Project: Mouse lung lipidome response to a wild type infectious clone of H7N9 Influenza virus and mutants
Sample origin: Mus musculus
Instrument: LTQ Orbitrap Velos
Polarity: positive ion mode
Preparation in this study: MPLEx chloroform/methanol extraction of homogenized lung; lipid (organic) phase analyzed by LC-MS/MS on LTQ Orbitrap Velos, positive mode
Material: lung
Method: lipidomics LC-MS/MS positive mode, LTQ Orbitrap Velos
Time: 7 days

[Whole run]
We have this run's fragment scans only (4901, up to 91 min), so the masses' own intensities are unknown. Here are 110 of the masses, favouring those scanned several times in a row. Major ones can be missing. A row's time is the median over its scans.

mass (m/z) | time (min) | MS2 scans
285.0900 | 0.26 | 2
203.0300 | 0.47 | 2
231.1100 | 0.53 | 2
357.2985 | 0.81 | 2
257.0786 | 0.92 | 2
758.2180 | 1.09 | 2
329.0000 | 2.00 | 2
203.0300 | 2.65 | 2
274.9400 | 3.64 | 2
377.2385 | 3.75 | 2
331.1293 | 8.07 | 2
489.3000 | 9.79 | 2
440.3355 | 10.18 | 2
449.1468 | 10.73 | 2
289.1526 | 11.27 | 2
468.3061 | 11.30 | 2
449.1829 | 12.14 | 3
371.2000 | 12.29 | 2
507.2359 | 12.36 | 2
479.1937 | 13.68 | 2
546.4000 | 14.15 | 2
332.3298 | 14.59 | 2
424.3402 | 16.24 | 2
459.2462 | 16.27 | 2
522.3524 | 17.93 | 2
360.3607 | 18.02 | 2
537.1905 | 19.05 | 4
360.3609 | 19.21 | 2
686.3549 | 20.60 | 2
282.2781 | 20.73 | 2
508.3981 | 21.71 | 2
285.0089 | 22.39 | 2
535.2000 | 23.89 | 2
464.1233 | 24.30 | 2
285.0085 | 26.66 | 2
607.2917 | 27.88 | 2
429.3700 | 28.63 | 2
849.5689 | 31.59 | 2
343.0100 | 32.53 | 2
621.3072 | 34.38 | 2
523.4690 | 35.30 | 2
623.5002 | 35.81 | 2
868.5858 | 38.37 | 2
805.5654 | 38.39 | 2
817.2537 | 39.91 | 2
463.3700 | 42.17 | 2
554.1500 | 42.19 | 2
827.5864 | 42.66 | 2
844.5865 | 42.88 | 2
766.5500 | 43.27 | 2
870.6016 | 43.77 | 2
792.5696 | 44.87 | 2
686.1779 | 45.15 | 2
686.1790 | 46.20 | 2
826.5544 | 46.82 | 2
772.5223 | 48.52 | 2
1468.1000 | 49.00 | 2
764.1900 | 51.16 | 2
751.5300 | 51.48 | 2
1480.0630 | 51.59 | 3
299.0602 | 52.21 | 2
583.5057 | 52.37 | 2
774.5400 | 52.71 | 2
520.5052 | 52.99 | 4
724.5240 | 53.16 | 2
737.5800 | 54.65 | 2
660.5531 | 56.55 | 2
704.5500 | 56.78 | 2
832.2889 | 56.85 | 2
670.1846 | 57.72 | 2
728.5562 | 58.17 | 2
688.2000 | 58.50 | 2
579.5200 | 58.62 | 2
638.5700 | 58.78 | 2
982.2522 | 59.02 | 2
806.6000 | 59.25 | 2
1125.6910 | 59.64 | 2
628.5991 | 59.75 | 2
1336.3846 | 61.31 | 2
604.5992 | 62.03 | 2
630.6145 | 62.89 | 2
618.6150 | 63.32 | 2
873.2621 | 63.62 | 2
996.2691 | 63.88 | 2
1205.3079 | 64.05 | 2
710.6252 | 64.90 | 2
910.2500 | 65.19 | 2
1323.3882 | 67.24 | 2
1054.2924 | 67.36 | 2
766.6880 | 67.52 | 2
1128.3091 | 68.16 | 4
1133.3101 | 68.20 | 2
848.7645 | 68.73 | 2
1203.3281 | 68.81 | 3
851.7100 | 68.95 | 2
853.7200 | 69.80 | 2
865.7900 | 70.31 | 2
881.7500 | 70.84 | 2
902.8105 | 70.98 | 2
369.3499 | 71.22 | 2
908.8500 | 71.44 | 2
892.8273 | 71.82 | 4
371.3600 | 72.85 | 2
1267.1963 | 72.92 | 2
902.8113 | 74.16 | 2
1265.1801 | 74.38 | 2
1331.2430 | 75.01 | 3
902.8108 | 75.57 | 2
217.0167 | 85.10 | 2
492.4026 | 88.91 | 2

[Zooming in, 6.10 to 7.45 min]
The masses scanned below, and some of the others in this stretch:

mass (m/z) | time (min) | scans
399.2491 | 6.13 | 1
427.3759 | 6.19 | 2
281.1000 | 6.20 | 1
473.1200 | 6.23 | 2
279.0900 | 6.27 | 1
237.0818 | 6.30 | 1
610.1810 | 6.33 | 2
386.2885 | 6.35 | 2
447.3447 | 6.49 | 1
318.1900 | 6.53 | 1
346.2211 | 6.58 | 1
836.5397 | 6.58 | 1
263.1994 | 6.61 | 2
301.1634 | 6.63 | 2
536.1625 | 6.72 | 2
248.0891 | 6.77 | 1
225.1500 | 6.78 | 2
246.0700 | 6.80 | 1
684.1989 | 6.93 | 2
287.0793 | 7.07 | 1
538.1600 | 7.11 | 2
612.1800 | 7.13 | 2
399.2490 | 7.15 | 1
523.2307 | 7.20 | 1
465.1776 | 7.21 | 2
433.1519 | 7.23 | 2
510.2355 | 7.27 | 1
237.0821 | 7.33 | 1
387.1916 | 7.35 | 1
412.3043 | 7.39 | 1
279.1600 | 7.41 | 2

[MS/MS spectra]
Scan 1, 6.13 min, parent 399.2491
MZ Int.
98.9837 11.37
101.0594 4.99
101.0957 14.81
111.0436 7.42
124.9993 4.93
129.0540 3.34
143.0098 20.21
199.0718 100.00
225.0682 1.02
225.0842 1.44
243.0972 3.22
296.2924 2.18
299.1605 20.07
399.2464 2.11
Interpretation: [M+H]+ of C18H39O7P. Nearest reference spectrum Tri(butoxyethyl)phosphate, CCCCOCCOP(=O)(OCCOCCCC)OCCOCCCC; the fit is partial, so an isomer is as likely.
Assigned peaks: 399.2464: C18H40O7P+ (precursor) | 299.1605: C12H28O6P+ | 243.0972: C8H20O6P+ | 199.0718: C6H16O5P+ | 143.0098: C2H8O5P+ | 124.9993: C2H6O4P+ | 101.0957: C6H13O+ | 98.9837: H4O4P+

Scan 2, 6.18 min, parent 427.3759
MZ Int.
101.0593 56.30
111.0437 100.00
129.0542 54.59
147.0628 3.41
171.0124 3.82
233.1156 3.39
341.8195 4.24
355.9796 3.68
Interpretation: Likely formula C26H50O4 ([M+H]+, ion C26H51O4+). (p = 0.99). Class: Fatty Acyls.
Assigned peaks: 129.0542: C6H9O3+ | 111.0437: C6H7O2+ | 101.0593: C5H9O2+
Chance of each structure for C26H50O4 [M+H]+: 0.21 bis(8-methylnonyl) hexanedioate, CC(C)CCCCCCCOC(=O)CCCCC(=O)OCCCCCCCC(C)C | 0.08 didecyl hexanedioate, CCCCCCCCCCOC(=O)CCCCC(=O)OCCCCCCCCCC | 0.03 bis(5-methyl-2-propan-2-ylhexyl) hexanedioate, CC(C)CCC(COC(=O)CCCCC(=O)OCC(CCC(C)C)C(C)C)C(C)C | 0.68 not listed

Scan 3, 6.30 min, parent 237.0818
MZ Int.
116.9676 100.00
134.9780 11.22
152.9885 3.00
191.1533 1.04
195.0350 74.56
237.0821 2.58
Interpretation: Likely inorganic or metal-containing ion. (p = 0.93)

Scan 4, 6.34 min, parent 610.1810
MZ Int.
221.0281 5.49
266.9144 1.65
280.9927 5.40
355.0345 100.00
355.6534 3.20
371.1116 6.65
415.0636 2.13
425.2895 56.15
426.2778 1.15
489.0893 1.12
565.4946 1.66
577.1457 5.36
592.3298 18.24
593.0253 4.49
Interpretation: Likely siloxane background ion. This scan alone may not settle the call. (p = 0.93)

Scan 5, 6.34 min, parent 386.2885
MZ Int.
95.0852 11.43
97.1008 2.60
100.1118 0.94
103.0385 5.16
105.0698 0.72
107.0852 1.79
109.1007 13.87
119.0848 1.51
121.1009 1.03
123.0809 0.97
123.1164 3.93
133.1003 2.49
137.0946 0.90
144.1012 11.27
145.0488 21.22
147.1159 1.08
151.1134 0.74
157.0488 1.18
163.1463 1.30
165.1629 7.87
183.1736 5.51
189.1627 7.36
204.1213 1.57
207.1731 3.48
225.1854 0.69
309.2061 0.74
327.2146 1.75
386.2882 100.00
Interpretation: Probably CAR 14:1;O, C21H39NO5, as [M+H]+. (p = 0.83).
Assigned peaks: 386.2882: C21H40NO5+ (precursor) | 327.2146: C18H31O5+ (loss of C3H9N) | 207.1731: C14H23O+ | 204.1213: C9H18NO4+ | 189.1627: C14H21+ | 183.1736: C12H23O+ | 165.1629: C12H21+ | 157.0488: C7H9O4+ | 147.1159: C11H15+ | 145.0488: C6H9O4+ | 144.1012: C7H14NO2+ | 137.0946: C9H13O+ | 133.1003: C10H13+ | 123.1164: C9H15+ | 123.0809: C8H11O+ | 121.1009: C9H13+ | 119.0848: C9H11+ | 109.1007: C8H13+ | 107.0852: C8H11+ | 103.0385: C4H7O3+ | 100.1118: C6H14N+ | 97.1008: C7H13+ | 95.0852: C7H11+

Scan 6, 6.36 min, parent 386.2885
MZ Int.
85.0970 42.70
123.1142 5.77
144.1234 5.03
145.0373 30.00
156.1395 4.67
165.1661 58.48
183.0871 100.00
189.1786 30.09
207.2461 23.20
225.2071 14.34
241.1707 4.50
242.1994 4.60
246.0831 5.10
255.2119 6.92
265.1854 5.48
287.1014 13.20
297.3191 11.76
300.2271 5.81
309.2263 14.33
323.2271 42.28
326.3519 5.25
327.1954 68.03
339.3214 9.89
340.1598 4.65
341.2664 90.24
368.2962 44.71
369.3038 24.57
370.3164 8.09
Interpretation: Ion formula probably C21H40NO5+. This scan alone may not settle the call. Some main peaks are unassigned, so the spectrum may be mixed.

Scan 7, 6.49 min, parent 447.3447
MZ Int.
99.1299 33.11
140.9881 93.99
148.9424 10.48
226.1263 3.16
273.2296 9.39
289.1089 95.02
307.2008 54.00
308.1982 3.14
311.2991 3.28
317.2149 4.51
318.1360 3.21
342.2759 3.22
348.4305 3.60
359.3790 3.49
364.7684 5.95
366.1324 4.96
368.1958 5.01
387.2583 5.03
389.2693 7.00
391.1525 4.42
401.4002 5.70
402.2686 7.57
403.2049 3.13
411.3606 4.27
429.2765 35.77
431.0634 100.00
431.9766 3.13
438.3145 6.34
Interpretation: Ion formula probably C28H47O4+. This scan alone may not settle the call. Some main peaks are unassigned, so the spectrum may be mixed.

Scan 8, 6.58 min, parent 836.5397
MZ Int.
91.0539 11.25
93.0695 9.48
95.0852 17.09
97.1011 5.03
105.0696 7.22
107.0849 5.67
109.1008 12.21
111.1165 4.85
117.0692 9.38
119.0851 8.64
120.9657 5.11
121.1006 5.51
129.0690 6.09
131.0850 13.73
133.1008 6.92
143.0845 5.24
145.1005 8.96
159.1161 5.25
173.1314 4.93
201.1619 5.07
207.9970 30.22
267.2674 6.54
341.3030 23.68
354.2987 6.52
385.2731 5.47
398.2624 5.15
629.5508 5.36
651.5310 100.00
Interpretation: PS 40:6, C46H78NO10P, [M+H]+; phosphatidylserine by its class-specific fragments. Only the total of carbons and double bonds is known.
Assigned peaks: 385.2731: C25H37O3+ | 354.2987: C21H40NO3+ | 341.3030: C21H41O3+ | 267.2674: C18H35O+ | 173.1314: C13H17+ | 159.1161: C12H15+ | 145.1005: C11H13+ | 143.0845: C11H11+ | 133.1008: C10H13+ | 131.0850: C10H11+ | 129.0690: C10H9+ | 121.1006: C9H13+ | 119.0851: C9H11+ | 117.0692: C9H9+ | 111.1165: C8H15+ | 109.1008: C8H13+ | 107.0849: C8H11+ | 105.0696: C8H9+ | 97.1011: C7H13+ | 95.0852: C7H11+ | 93.0695: C7H9+ | 91.0539: C7H7+

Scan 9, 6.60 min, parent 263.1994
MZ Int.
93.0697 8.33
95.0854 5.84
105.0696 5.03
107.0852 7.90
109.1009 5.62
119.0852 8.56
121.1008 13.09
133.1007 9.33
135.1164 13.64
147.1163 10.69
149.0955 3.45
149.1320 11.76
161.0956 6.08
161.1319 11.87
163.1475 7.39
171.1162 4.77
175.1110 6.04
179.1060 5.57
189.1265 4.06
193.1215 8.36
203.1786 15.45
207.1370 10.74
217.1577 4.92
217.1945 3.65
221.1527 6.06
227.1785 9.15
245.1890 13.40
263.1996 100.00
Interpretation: Composition C17H27O2+; not identified further. (p = 1.00).
Assigned peaks: 263.1996: C17H27O2+ (precursor) | 245.1890: C17H25O+ (loss of H2O) | 227.1785: C17H23+ (loss of 2 H2O) | 221.1527: C14H21O2+ (loss of C3H6) | 217.1945: C16H25+ (loss of CH2O2) | 217.1577: C15H21O+ (loss of C2H6O) | 207.1370: C13H19O2+ (loss of C4H8) | 203.1786: C15H23+ (loss of C2H4O2) | 193.1215: C12H17O2+ (loss of C5H10) | 189.1265: C13H17O+ (loss of C4H10O) | 179.1060: C11H15O2+ (loss of C6H12) | 175.1110: C12H15O+ (loss of C5H12O) | 163.1475: C12H19+ | 161.1319: C12H17+ | 161.0956: C11H13O+ | 149.1320: C11H17+ | 149.0955: C10H13O+ | 147.1163: C11H15+ | 135.1164: C10H15+ | 133.1007: C10H13+ | 121.1008: C9H13+ | 119.0852: C9H11+ | 109.1009: C8H13+ | 107.0852: C8H11+ | 105.0696: C8H9+ | 95.0854: C7H11+ | 93.0697: C7H9+

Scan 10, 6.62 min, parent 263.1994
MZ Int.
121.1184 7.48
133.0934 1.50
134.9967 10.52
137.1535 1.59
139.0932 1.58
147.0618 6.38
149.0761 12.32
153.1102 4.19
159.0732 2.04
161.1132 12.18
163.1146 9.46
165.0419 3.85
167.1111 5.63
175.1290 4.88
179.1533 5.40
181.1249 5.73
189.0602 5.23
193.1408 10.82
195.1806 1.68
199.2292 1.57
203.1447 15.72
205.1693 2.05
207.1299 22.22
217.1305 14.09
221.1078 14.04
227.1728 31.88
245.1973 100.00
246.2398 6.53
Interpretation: Composition C17H27O2+; not identified further. This scan alone may not settle the call. Some main peaks are unassigned, so the spectrum may be mixed.

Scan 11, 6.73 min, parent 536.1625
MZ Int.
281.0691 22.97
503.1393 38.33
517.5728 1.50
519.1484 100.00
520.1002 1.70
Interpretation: Likely siloxane background ion. This scan alone may not settle the call. (p = 0.93)

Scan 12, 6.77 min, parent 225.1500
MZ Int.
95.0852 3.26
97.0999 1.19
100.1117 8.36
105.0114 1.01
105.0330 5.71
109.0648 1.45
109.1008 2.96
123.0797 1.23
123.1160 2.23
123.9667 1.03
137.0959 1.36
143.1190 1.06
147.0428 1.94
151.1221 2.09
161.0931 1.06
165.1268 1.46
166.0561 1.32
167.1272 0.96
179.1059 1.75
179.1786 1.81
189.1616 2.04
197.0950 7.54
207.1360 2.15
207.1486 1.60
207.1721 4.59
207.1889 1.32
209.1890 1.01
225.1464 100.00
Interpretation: Low-mass fragments fit 137.0959 C9H13O+, 109.1008 C8H13+, 109.0648 C7H9O+, 95.0852 C7H11+. Formula: undetermined. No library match.

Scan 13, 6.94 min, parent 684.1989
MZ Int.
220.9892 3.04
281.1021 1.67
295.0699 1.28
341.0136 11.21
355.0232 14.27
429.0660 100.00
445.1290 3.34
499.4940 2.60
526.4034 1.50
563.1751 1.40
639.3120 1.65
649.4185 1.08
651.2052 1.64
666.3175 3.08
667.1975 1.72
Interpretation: Likely siloxane background ion. This scan alone may not settle the call. (p = 0.93)

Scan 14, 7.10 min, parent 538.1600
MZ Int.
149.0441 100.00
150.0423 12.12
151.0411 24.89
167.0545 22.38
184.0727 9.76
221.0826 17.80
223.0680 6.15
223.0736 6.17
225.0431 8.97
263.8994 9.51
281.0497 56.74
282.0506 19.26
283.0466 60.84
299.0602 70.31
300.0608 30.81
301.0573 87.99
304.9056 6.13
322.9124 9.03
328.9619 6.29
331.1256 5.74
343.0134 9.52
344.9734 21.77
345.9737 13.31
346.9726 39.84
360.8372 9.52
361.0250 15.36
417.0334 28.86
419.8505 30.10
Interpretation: Low-mass fragments fit 149.0441 C5H9O5+. Formula: undetermined. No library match.

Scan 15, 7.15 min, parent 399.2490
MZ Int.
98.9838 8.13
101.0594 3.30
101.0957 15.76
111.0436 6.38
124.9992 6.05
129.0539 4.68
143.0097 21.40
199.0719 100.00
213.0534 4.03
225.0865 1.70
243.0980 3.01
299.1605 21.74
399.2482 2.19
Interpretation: Formula C18H39O7P, ion [M+H]+. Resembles Tri(butoxyethyl)phosphate (CCCCOCCOP(=O)(OCCOCCCC)OCCOCCCC) but not peak for peak; possibly an isomer. (Organic acids and derivatives > Organic phosphoric acids and derivatives).
Assigned peaks: 399.2482: C18H40O7P+ (precursor) | 299.1605: C12H28O6P+ | 243.0980: C8H20O6P+ | 199.0719: C6H16O5P+ | 143.0097: C2H8O5P+ | 124.9992: C2H6O4P+ | 101.0957: C6H13O+ | 98.9838: H4O4P+

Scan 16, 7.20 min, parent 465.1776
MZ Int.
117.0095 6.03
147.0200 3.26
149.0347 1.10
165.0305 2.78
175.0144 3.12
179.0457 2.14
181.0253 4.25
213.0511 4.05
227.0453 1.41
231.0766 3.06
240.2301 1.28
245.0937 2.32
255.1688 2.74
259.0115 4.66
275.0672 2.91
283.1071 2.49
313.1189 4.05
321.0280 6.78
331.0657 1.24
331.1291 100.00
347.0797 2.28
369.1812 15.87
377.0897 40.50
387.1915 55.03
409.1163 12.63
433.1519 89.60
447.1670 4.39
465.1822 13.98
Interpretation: Mass differences fit CH4O to 433.1519, C4H8 to 409.1163. Formula candidates: C20H35O8P2+, score 0.64. The first would be C20H34O8P2 as [M+H]+. If C20H35O8P2+: assigned ions: 447.1670 C20H33O7P2+, 433.1519 C19H31O7P2+, 409.1163 C16H27O8P2+, 377.0897 C15H23O7P2+, 369.1812 C19H30O5P+, 321.0280 C11H15O7P2+, 313.1189 C15H22O5P+, 259.0115 C6H13O7P2+, 181.0253 C5H10O5P+. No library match.

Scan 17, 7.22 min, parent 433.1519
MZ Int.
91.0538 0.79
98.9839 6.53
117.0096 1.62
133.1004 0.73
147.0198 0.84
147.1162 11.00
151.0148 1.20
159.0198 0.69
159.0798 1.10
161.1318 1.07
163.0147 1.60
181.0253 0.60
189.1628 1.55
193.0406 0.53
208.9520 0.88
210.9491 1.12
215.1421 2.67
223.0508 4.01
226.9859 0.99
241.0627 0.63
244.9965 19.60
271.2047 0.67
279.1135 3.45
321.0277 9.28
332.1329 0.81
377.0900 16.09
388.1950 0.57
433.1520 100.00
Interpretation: Mass differences fit C4H8 to 377.0900. Low-mass fragments fit 161.1318 C12H17+, 147.1162 C11H15+. Formula candidates: C24H27NaO4P+, score 0.09. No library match.

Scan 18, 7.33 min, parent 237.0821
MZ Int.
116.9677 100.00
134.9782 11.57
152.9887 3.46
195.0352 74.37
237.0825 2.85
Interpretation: Likely inorganic or metal-containing ion. (p = 0.93)

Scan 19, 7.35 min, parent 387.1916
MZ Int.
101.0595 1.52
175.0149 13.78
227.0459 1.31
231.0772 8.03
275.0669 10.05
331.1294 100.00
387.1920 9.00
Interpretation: Mass differences fit C4H8 to 331.1294. Formula candidates: C19H32O6P+, score 0.19. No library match.

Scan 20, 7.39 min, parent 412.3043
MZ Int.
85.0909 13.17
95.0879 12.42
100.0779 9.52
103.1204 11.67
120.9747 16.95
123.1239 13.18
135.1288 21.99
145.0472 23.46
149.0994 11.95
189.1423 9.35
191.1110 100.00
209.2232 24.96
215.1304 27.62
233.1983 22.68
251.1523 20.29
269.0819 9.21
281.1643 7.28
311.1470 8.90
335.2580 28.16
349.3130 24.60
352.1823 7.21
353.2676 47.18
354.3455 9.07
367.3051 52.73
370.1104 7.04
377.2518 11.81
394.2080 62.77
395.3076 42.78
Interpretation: Ion formula probably C23H42NO5+. This scan alone may not settle the call.

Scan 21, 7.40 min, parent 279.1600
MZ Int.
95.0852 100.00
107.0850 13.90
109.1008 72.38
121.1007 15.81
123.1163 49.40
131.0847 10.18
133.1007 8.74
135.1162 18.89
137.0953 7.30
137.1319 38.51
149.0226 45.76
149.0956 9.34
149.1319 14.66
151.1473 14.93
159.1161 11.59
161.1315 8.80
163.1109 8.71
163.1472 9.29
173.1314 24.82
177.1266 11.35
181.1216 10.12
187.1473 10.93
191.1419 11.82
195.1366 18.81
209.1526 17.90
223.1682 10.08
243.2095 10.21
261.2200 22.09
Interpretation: Low-mass fragments fit 173.1314 C13H17+, 163.1472 C12H19+, 163.1109 C11H15O+, 161.1315 C12H17+, 159.1161 C12H15+, 151.1473 C11H19+, 149.1319 C11H17+, 149.0956 C10H13O+, 137.1319 C10H17+, 135.1162 C10H15+, 133.1007 C10H13+, 131.0847 C10H11+, 123.1163 C9H15+, 121.1007 C9H13+, 109.1008 C8H13+, 107.0850 C8H11+, 95.0852 C7H11+. Formula candidates: C13H27O4S+, score 0.28. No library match.

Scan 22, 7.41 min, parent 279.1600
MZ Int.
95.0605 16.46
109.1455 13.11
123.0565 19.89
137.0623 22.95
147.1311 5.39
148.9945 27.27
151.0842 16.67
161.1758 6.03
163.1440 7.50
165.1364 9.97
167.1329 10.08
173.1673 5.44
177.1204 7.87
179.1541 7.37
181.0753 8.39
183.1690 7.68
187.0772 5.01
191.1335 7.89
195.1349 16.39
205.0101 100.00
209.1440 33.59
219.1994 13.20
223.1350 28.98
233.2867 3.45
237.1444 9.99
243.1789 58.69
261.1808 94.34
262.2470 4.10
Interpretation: Low-mass fragments fit 161.1758 C7H21N4+, 95.0605 C5H7N2+. Formula: undetermined. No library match.

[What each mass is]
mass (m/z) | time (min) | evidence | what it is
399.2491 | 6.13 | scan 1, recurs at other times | tentatively Tri(butoxyethyl)phosphate or an isomer, C18H39O7P [M+H]+, usually a lab contaminant (perhaps background, or a peak's tail)
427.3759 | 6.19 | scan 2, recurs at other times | probably C26H50O4 [M+H]+ (perhaps background, or a peak's tail)
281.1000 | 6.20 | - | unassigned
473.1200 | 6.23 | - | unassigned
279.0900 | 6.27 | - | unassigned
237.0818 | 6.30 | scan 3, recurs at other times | probably an inorganic or metal-containing ion (perhaps background, or a peak's tail)
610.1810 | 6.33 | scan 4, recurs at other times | probably a siloxane background ion (perhaps background, or a peak's tail)
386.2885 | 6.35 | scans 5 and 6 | likely CAR 14:1;O, C21H39NO5 [M+H]+
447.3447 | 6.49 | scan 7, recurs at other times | tentatively C28H47O4+ (the spectrum may be mixed) (perhaps background, or a peak's tail)
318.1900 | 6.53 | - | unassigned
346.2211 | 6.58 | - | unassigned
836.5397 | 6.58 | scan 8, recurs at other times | PS 40:6, C46H78NO10P [M+H]+ (perhaps background, or a peak's tail)
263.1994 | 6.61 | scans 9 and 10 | C17H27O2+
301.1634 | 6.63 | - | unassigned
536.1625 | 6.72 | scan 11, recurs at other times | probably a siloxane background ion (perhaps background, or a peak's tail)
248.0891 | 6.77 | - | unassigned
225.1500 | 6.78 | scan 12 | unassigned
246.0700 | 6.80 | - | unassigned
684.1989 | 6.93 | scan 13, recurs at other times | probably a siloxane background ion (perhaps background, or a peak's tail)
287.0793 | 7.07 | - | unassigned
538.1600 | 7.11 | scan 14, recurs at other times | unassigned (perhaps background, or a peak's tail)
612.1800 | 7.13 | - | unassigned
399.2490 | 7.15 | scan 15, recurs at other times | tentatively Tri(butoxyethyl)phosphate or an isomer, C18H39O7P [M+H]+, usually a lab contaminant (perhaps background, or a peak's tail)
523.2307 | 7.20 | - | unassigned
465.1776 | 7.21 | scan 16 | unassigned
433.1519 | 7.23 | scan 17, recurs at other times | unassigned (perhaps background, or a peak's tail)
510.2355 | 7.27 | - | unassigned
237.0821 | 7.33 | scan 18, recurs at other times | probably an inorganic or metal-containing ion (perhaps background, or a peak's tail)
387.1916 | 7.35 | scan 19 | unassigned
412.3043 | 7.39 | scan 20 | tentatively C23H42NO5+
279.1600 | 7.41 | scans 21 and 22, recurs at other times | unassigned (perhaps background, or a peak's tail)